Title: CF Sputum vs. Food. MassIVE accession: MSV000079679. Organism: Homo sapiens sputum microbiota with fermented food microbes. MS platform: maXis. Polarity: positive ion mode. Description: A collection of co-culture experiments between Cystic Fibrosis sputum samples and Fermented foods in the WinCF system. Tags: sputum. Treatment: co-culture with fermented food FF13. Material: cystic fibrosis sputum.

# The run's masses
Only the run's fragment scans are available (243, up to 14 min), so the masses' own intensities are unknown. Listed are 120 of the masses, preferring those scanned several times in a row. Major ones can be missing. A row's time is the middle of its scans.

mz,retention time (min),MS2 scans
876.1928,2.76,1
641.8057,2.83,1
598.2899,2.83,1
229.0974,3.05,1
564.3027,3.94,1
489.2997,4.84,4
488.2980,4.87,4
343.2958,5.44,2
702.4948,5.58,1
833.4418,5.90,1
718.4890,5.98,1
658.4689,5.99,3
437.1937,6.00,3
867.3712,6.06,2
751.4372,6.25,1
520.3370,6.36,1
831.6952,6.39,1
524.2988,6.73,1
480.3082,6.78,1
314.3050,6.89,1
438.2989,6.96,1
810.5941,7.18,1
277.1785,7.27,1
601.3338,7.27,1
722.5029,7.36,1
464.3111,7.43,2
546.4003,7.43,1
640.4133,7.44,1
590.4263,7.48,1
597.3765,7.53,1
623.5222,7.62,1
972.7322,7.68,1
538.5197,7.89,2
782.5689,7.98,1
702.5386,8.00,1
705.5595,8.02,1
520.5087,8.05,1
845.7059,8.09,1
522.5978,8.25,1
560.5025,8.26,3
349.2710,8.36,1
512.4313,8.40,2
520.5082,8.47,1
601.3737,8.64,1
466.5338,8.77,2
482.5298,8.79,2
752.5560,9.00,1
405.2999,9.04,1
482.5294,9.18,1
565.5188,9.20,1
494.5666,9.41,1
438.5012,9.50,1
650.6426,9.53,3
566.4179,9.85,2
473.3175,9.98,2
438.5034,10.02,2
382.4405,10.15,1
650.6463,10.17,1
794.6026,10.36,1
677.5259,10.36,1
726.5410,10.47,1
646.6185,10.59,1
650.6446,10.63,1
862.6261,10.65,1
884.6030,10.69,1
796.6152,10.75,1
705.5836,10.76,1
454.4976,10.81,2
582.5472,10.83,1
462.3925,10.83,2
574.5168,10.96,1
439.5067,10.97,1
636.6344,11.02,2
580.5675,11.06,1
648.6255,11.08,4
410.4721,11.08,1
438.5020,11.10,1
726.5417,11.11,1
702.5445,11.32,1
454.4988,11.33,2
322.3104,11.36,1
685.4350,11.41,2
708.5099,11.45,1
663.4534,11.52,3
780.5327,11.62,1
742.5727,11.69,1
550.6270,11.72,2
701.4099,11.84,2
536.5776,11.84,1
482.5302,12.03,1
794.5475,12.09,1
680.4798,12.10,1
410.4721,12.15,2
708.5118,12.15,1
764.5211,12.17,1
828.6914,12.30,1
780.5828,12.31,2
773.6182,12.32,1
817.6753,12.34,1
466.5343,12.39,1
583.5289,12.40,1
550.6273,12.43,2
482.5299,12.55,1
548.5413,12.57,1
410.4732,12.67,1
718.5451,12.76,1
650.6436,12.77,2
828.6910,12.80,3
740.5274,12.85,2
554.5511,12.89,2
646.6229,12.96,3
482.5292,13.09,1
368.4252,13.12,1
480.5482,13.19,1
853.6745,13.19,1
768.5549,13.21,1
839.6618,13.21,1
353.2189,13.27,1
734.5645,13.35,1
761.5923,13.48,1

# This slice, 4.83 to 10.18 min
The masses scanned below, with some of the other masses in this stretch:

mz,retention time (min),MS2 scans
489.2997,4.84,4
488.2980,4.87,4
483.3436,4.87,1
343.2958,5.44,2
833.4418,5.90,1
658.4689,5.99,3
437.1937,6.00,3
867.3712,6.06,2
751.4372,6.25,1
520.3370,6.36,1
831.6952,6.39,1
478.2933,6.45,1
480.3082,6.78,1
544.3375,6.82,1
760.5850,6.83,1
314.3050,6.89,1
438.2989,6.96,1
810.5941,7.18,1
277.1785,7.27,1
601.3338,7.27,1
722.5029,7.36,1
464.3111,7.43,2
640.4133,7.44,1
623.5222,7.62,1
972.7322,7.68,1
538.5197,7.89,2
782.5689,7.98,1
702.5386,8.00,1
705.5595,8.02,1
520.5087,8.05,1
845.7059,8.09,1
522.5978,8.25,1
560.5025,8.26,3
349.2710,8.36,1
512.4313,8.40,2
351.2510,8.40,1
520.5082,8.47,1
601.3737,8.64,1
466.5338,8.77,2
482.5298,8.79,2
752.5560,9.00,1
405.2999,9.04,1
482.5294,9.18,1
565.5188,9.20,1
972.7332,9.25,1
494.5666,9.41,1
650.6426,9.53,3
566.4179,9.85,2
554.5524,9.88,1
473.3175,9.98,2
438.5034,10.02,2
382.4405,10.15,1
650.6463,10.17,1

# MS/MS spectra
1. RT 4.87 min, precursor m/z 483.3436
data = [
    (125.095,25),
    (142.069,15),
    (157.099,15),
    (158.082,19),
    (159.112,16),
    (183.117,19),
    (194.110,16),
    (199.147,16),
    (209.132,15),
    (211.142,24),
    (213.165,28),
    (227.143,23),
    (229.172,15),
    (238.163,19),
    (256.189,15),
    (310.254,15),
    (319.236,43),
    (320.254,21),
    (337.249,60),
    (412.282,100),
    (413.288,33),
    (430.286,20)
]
[M+NH4]+ of C26H43NO6; probably glycocholic acid, CC(CCC(=O)NCC(=O)O)C1CCC2C3C(O)CC4CC(O)CCC4(C)C3CC(O)C12C or a near isomer.

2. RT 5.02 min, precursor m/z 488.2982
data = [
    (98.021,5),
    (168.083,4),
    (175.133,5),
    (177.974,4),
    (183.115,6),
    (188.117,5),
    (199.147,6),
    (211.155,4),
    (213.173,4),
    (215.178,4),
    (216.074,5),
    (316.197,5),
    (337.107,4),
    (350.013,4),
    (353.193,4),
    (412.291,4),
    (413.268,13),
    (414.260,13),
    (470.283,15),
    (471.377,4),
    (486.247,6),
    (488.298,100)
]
Comes out with scan 1, and the two masses fit one molecule, C26H43NO6, as [M+NH4]+ there and [M+Na]+ here. So this ion is probably C26H43NNaO6+.
Peak assignments:
- 98.021: C2H5NNaO2+
- 175.133: C9H19O3+
- 353.193: C17H30NaO6+
- 414.260: C23H37NNaO4+
- 488.298: C26H43NNaO6+ precursor

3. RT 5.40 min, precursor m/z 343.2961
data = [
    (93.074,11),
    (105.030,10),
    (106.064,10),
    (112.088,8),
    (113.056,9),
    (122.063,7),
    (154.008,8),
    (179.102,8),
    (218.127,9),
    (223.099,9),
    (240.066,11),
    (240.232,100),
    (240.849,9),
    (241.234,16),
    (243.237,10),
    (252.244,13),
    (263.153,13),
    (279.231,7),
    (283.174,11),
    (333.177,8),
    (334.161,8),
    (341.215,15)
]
Tentative composition C19H39N2O3+. Class: Carboxylic acids and derivatives.
Peak assignments:
- 105.030: C2H5N2O3+
- 240.232: C15H30NO+
- 279.231: C18H31O2+

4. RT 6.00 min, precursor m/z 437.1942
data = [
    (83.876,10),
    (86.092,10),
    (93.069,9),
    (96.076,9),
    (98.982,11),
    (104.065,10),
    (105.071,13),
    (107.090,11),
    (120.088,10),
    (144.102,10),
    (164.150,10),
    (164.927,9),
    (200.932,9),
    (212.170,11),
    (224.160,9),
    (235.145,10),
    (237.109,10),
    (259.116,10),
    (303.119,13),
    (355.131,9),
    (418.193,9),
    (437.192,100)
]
Tentative composition C24H30NaO6+. A better scan would help confirm this.

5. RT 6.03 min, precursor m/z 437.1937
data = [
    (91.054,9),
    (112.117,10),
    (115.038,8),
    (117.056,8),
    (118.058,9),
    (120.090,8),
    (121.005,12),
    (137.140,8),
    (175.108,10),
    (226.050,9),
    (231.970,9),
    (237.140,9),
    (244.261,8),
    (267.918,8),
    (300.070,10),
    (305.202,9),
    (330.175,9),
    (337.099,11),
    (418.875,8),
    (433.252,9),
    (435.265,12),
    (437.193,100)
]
Tentative composition C24H30NaO6+. A better scan would help confirm this.

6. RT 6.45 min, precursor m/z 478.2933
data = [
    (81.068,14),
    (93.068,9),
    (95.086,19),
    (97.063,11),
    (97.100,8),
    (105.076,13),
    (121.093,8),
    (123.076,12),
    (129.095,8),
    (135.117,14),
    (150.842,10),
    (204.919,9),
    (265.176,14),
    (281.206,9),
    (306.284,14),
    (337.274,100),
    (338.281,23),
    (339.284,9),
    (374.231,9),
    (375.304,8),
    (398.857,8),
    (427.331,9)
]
lysophosphatidylethanolamine; LPE 18:2; C23H44NO7P; [M+H]+. Double-bond position and branching are not determined.
Peak assignments:
- 95.086: C7H11+
- 135.117: C10H15+
- 337.274: C21H37O3+
- 374.231: C15H37NO7P+
- 375.304: C21H44O3P+

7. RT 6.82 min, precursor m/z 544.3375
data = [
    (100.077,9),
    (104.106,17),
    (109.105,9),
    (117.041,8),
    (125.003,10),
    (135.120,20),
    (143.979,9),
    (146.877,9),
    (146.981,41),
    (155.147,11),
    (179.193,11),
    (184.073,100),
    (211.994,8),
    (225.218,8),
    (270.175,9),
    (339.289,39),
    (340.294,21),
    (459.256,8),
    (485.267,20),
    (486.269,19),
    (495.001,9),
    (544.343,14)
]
Composition C26H52NNaO7P+; not identified further. Class: Glycerophospholipids.
Peak assignments:
- 100.077: C5H10NO+
- 104.106: C5H14NO+
- 146.981: C2H5NaO4P+
- 211.994: C2H8NNaO7P+
- 485.267: C23H43NaO7P+
- 544.343: C26H52NNaO7P+ precursor

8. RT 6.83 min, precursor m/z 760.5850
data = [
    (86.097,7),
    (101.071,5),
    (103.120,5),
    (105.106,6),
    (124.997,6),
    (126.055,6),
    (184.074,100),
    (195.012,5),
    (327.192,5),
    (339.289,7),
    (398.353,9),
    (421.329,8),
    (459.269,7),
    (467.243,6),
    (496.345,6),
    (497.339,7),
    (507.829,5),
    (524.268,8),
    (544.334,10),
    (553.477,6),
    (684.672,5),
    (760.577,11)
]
Lipid: PC 34:1 (C42H82NO8P, [M+H]+).
Peak assignments:
- 86.097: C5H12N+
- 126.055: C6H8NO2+
- 327.192: C14H32O6P+
- 339.289: C21H39O3+
- 553.477: C34H66O3P+
- 760.577: C42H83NO8P+ precursor

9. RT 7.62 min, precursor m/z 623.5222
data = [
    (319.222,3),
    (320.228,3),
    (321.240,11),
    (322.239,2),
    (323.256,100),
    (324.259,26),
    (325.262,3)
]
Composition C36H72NaO6+; not identified further. Class: Fatty Acyls.
Peak assignments:
- 321.240: C18H34NaO3+
- 323.256: C18H36NaO3+

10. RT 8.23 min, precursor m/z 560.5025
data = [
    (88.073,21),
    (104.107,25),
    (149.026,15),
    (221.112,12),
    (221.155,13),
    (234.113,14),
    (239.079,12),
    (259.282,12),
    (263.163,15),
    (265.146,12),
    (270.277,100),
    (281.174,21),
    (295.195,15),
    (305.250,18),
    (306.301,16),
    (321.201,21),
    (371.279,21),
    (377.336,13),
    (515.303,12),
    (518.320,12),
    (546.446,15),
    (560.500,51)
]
Composition C34H67NNaO3+; not identified further. Another ion of the same compound would help confirm this.

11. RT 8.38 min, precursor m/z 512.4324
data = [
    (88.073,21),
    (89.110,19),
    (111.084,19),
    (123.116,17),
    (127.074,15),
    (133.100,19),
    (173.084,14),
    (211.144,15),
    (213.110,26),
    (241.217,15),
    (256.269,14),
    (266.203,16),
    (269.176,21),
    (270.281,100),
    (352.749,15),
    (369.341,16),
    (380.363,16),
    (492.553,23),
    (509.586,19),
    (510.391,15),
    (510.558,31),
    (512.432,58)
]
Tentative composition C30H58NO5+. This spectrum alone may not be enough to confirm it.

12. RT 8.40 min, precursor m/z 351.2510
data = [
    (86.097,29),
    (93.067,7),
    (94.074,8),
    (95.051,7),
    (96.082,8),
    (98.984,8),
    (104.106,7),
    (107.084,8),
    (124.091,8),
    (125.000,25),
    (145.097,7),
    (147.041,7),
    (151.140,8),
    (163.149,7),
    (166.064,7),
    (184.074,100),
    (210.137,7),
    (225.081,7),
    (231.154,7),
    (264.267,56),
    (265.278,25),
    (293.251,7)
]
By mass alone: 145.097 C6H13N2O2+, 86.097 C5H12N+.

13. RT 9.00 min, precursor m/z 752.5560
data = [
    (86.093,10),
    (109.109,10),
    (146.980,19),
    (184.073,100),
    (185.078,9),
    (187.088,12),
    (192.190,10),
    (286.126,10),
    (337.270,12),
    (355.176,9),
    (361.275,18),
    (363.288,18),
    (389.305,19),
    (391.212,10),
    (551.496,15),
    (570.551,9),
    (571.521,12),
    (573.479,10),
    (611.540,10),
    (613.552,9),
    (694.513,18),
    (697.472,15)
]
Tentative composition C43H79NO7P+. A better scan would help confirm this.
Peak assignments:
- 361.275: C23H37O3+
- 363.288: C23H39O3+
- 389.305: C25H41O3+
- 571.521: C35H72O3P+
- 611.540: C41H71O3+

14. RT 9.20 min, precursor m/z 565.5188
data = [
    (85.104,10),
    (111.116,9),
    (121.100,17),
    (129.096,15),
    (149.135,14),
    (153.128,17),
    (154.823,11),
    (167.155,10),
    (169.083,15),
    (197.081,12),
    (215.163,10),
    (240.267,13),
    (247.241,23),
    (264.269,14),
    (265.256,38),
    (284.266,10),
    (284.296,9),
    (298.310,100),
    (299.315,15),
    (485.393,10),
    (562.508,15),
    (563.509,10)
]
Tentative composition C36H69O4+. Much of the strong signal is not assigned to this ion.

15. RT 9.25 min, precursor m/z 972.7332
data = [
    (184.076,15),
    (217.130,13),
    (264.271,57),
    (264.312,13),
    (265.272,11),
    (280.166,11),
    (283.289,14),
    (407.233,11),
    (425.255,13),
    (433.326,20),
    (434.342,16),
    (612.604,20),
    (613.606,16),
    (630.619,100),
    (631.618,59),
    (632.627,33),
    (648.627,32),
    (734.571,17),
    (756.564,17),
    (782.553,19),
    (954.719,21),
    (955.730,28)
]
Ion C54H102NO13+, likely [M+H]+ of C54H101NO13; structure open. Class: Sphingolipids.
Peak assignments:
- 425.255: C23H37O7+
- 434.342: C30H44NO+
- 630.619: C42H80NO2+
- 648.627: C42H82NO3+
- 734.571: C44H78O8+•
- 756.564: C42H78NO10+
- 782.553: C44H78O11+•
- 955.730: C54H101NO12+•

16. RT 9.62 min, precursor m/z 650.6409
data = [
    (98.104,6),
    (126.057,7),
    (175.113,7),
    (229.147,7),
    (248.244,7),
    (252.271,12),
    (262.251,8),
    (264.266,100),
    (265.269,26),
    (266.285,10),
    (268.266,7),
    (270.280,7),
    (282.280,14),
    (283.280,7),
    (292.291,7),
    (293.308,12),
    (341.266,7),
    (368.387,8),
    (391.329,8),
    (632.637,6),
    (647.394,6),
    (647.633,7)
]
Composition C42H84NO3+; not identified further. A better scan would help confirm this.

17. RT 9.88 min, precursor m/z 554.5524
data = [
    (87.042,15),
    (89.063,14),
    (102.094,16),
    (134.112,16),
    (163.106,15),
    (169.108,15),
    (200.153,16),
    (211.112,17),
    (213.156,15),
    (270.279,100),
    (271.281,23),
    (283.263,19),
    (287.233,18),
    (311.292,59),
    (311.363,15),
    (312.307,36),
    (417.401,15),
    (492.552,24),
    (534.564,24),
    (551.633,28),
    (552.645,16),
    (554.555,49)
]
Tentative composition C35H72NO3+. A better scan would help confirm this. Much of the strong signal is not assigned to this ion.

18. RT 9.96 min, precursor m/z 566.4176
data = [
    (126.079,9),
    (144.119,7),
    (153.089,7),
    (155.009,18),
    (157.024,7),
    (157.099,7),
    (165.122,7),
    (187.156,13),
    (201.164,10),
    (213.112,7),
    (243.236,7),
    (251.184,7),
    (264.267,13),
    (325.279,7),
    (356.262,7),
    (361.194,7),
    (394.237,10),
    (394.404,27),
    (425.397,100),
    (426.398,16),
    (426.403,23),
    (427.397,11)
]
Tentative composition C31H56N3O6+.
Peak assignments:
- 155.009: C5H3N2O4+
- 157.024: C5H5N2O4+
- 201.164: C15H21+
- 213.112: C11H17O4+
- 394.404: C26H52NO+

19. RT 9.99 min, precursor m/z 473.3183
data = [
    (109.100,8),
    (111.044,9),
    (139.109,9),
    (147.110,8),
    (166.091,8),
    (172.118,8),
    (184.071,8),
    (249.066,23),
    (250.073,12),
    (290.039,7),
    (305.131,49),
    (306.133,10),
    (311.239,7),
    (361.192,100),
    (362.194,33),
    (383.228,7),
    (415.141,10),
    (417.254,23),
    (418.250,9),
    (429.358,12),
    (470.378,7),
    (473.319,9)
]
Ion C29H46O3P+, likely [M+H]+ of C29H45O3P; structure open. Class: Benzene and substituted derivatives. A better scan would help confirm this.
Peak assignments:
- 109.100: C8H13+
- 305.131: C17H22O3P+
- 361.192: C21H30O3P+
- 473.319: C29H46O3P+ precursor
Possible structures for C29H45O3P [M+H]+ (probability):
- CC(C)(C)c1ccc(OP(C)(=O)Oc2ccc(C(C)(C)C)cc2C(C)(C)C)c(C(C)(C)C)c1 (0.22)
- bis(2,4-ditert-butylphenyl) methyl phosphite, COP(Oc1ccc(C(C)(C)C)cc1C(C)(C)C)Oc1ccc(C(C)(C)C)cc1C(C)(C)C (0.12)
- Cc1cc(C(C)(C)C)c(OP(O)Oc2ccc(C(C)(C)C)cc2C(C)(C)C)c(C(C)(C)C)c1 (0.10)
- not listed (0.56)

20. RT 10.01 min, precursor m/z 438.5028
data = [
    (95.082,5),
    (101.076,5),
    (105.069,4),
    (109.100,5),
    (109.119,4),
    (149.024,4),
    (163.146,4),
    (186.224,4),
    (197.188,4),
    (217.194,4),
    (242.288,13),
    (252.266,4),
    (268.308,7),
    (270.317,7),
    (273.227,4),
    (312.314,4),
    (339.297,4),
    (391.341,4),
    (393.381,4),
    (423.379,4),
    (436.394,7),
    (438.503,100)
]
No confident match or formula.

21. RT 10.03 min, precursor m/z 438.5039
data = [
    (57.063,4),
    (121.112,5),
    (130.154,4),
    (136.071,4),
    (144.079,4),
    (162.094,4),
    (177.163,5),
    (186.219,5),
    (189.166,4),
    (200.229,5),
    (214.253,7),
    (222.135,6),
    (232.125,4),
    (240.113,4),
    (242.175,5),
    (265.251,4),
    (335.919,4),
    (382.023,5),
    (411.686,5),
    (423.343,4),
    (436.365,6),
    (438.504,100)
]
Tentative composition C30H64N+.

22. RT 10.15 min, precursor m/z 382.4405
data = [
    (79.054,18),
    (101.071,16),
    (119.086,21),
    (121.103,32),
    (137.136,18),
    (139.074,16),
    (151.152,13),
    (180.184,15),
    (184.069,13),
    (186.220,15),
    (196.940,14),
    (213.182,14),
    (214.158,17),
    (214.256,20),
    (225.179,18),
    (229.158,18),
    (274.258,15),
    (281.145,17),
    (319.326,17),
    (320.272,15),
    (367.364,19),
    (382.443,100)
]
By mass alone: 119.086 C9H11+, 101.071 C4H9N2O+, 79.054 C6H7+.

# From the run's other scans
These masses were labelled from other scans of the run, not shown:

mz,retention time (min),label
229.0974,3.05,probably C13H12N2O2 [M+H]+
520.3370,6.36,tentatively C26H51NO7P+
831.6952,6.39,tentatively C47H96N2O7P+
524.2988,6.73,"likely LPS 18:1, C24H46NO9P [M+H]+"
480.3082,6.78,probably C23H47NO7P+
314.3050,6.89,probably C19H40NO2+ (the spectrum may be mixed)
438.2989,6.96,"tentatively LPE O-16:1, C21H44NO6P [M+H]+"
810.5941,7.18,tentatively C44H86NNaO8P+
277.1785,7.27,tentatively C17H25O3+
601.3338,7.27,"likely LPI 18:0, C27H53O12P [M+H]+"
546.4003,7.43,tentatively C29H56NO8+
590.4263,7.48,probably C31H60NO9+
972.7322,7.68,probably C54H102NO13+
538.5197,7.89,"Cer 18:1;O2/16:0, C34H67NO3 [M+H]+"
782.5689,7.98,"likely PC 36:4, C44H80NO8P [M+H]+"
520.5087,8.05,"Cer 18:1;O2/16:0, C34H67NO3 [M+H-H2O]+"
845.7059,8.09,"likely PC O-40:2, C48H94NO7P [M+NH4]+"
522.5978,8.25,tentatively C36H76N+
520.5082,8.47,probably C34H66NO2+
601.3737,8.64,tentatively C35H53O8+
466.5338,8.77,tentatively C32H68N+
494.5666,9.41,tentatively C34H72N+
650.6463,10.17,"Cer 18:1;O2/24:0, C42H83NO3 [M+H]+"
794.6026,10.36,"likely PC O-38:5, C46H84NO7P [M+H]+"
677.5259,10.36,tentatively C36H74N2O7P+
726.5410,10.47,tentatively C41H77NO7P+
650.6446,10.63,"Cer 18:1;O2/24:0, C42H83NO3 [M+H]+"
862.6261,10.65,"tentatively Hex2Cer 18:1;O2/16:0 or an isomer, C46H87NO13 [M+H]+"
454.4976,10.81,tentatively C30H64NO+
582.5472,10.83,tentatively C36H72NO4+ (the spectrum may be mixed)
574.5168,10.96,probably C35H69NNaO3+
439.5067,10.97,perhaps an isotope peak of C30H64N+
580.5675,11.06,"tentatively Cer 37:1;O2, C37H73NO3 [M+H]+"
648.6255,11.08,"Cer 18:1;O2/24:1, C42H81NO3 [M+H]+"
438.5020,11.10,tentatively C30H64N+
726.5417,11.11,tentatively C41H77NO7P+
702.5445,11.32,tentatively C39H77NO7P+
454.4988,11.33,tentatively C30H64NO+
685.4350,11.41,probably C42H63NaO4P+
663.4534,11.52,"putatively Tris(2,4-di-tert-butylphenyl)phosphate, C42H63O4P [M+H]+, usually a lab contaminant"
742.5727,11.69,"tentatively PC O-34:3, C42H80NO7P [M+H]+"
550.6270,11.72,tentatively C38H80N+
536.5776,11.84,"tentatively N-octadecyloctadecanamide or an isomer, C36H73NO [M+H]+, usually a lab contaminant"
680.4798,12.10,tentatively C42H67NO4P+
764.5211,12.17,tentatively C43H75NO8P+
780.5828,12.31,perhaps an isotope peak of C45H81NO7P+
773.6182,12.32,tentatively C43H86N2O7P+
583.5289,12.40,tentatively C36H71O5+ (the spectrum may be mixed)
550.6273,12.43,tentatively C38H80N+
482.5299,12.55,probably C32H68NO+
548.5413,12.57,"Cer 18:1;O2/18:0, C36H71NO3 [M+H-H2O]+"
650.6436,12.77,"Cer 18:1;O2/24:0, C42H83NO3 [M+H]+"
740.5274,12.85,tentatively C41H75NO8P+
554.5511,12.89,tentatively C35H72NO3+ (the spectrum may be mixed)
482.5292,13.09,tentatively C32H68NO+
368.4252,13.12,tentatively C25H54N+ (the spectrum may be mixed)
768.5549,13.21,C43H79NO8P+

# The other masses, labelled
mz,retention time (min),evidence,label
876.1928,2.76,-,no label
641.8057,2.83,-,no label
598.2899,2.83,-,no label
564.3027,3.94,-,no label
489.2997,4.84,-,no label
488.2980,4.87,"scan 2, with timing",probably [M+Na]+ of the molecule that gives 483.3436 (likely glycocholic acid or an isomer)
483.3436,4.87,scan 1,"likely glycocholic acid or an isomer, C26H43NO6 [M+NH4]+"
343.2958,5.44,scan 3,tentatively C19H39N2O3+
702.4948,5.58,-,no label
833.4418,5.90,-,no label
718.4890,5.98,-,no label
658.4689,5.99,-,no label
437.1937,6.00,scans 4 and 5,tentatively C24H30NaO6+
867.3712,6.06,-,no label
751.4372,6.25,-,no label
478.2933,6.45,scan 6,"LPE 18:2, C23H44NO7P [M+H]+"
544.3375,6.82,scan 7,C26H52NNaO7P+
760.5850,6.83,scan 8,"PC 34:1, C42H82NO8P [M+H]+"
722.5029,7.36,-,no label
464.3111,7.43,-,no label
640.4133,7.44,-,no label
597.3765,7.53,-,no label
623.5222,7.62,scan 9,C36H72NaO6+
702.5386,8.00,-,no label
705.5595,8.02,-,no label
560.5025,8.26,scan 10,probably C34H67NNaO3+
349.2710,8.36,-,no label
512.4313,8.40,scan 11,tentatively C30H58NO5+
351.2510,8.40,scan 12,no label
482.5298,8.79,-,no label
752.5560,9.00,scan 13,tentatively C43H79NO7P+
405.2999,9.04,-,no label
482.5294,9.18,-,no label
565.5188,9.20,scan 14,tentatively C36H69O4+ (the spectrum may be mixed)
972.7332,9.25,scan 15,probably C54H101NO13 [M+H]+
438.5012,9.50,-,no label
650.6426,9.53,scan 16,probably C42H84NO3+
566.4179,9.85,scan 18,tentatively C31H56N3O6+
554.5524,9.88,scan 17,tentatively C35H72NO3+ (the spectrum may be mixed)
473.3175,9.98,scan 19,probably C29H45O3P [M+H]+
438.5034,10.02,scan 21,tentatively C30H64N+
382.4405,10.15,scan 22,no label
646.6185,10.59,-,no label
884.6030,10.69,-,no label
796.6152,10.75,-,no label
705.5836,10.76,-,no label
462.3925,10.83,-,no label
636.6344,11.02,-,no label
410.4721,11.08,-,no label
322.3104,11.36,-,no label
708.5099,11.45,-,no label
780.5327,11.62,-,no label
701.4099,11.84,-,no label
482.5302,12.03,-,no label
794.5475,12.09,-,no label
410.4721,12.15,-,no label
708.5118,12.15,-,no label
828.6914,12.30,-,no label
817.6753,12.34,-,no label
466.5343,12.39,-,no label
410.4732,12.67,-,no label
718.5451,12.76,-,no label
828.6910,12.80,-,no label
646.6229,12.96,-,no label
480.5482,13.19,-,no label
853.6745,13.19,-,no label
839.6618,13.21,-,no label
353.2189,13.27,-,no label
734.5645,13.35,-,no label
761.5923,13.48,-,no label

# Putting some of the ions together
- At 4.87 min, 2 masses probably come from one molecule, likely glycocholic acid or an isomer (C26H43NO6): 483.3436 [M+NH4]+ and 488.2980 [M+Na]+.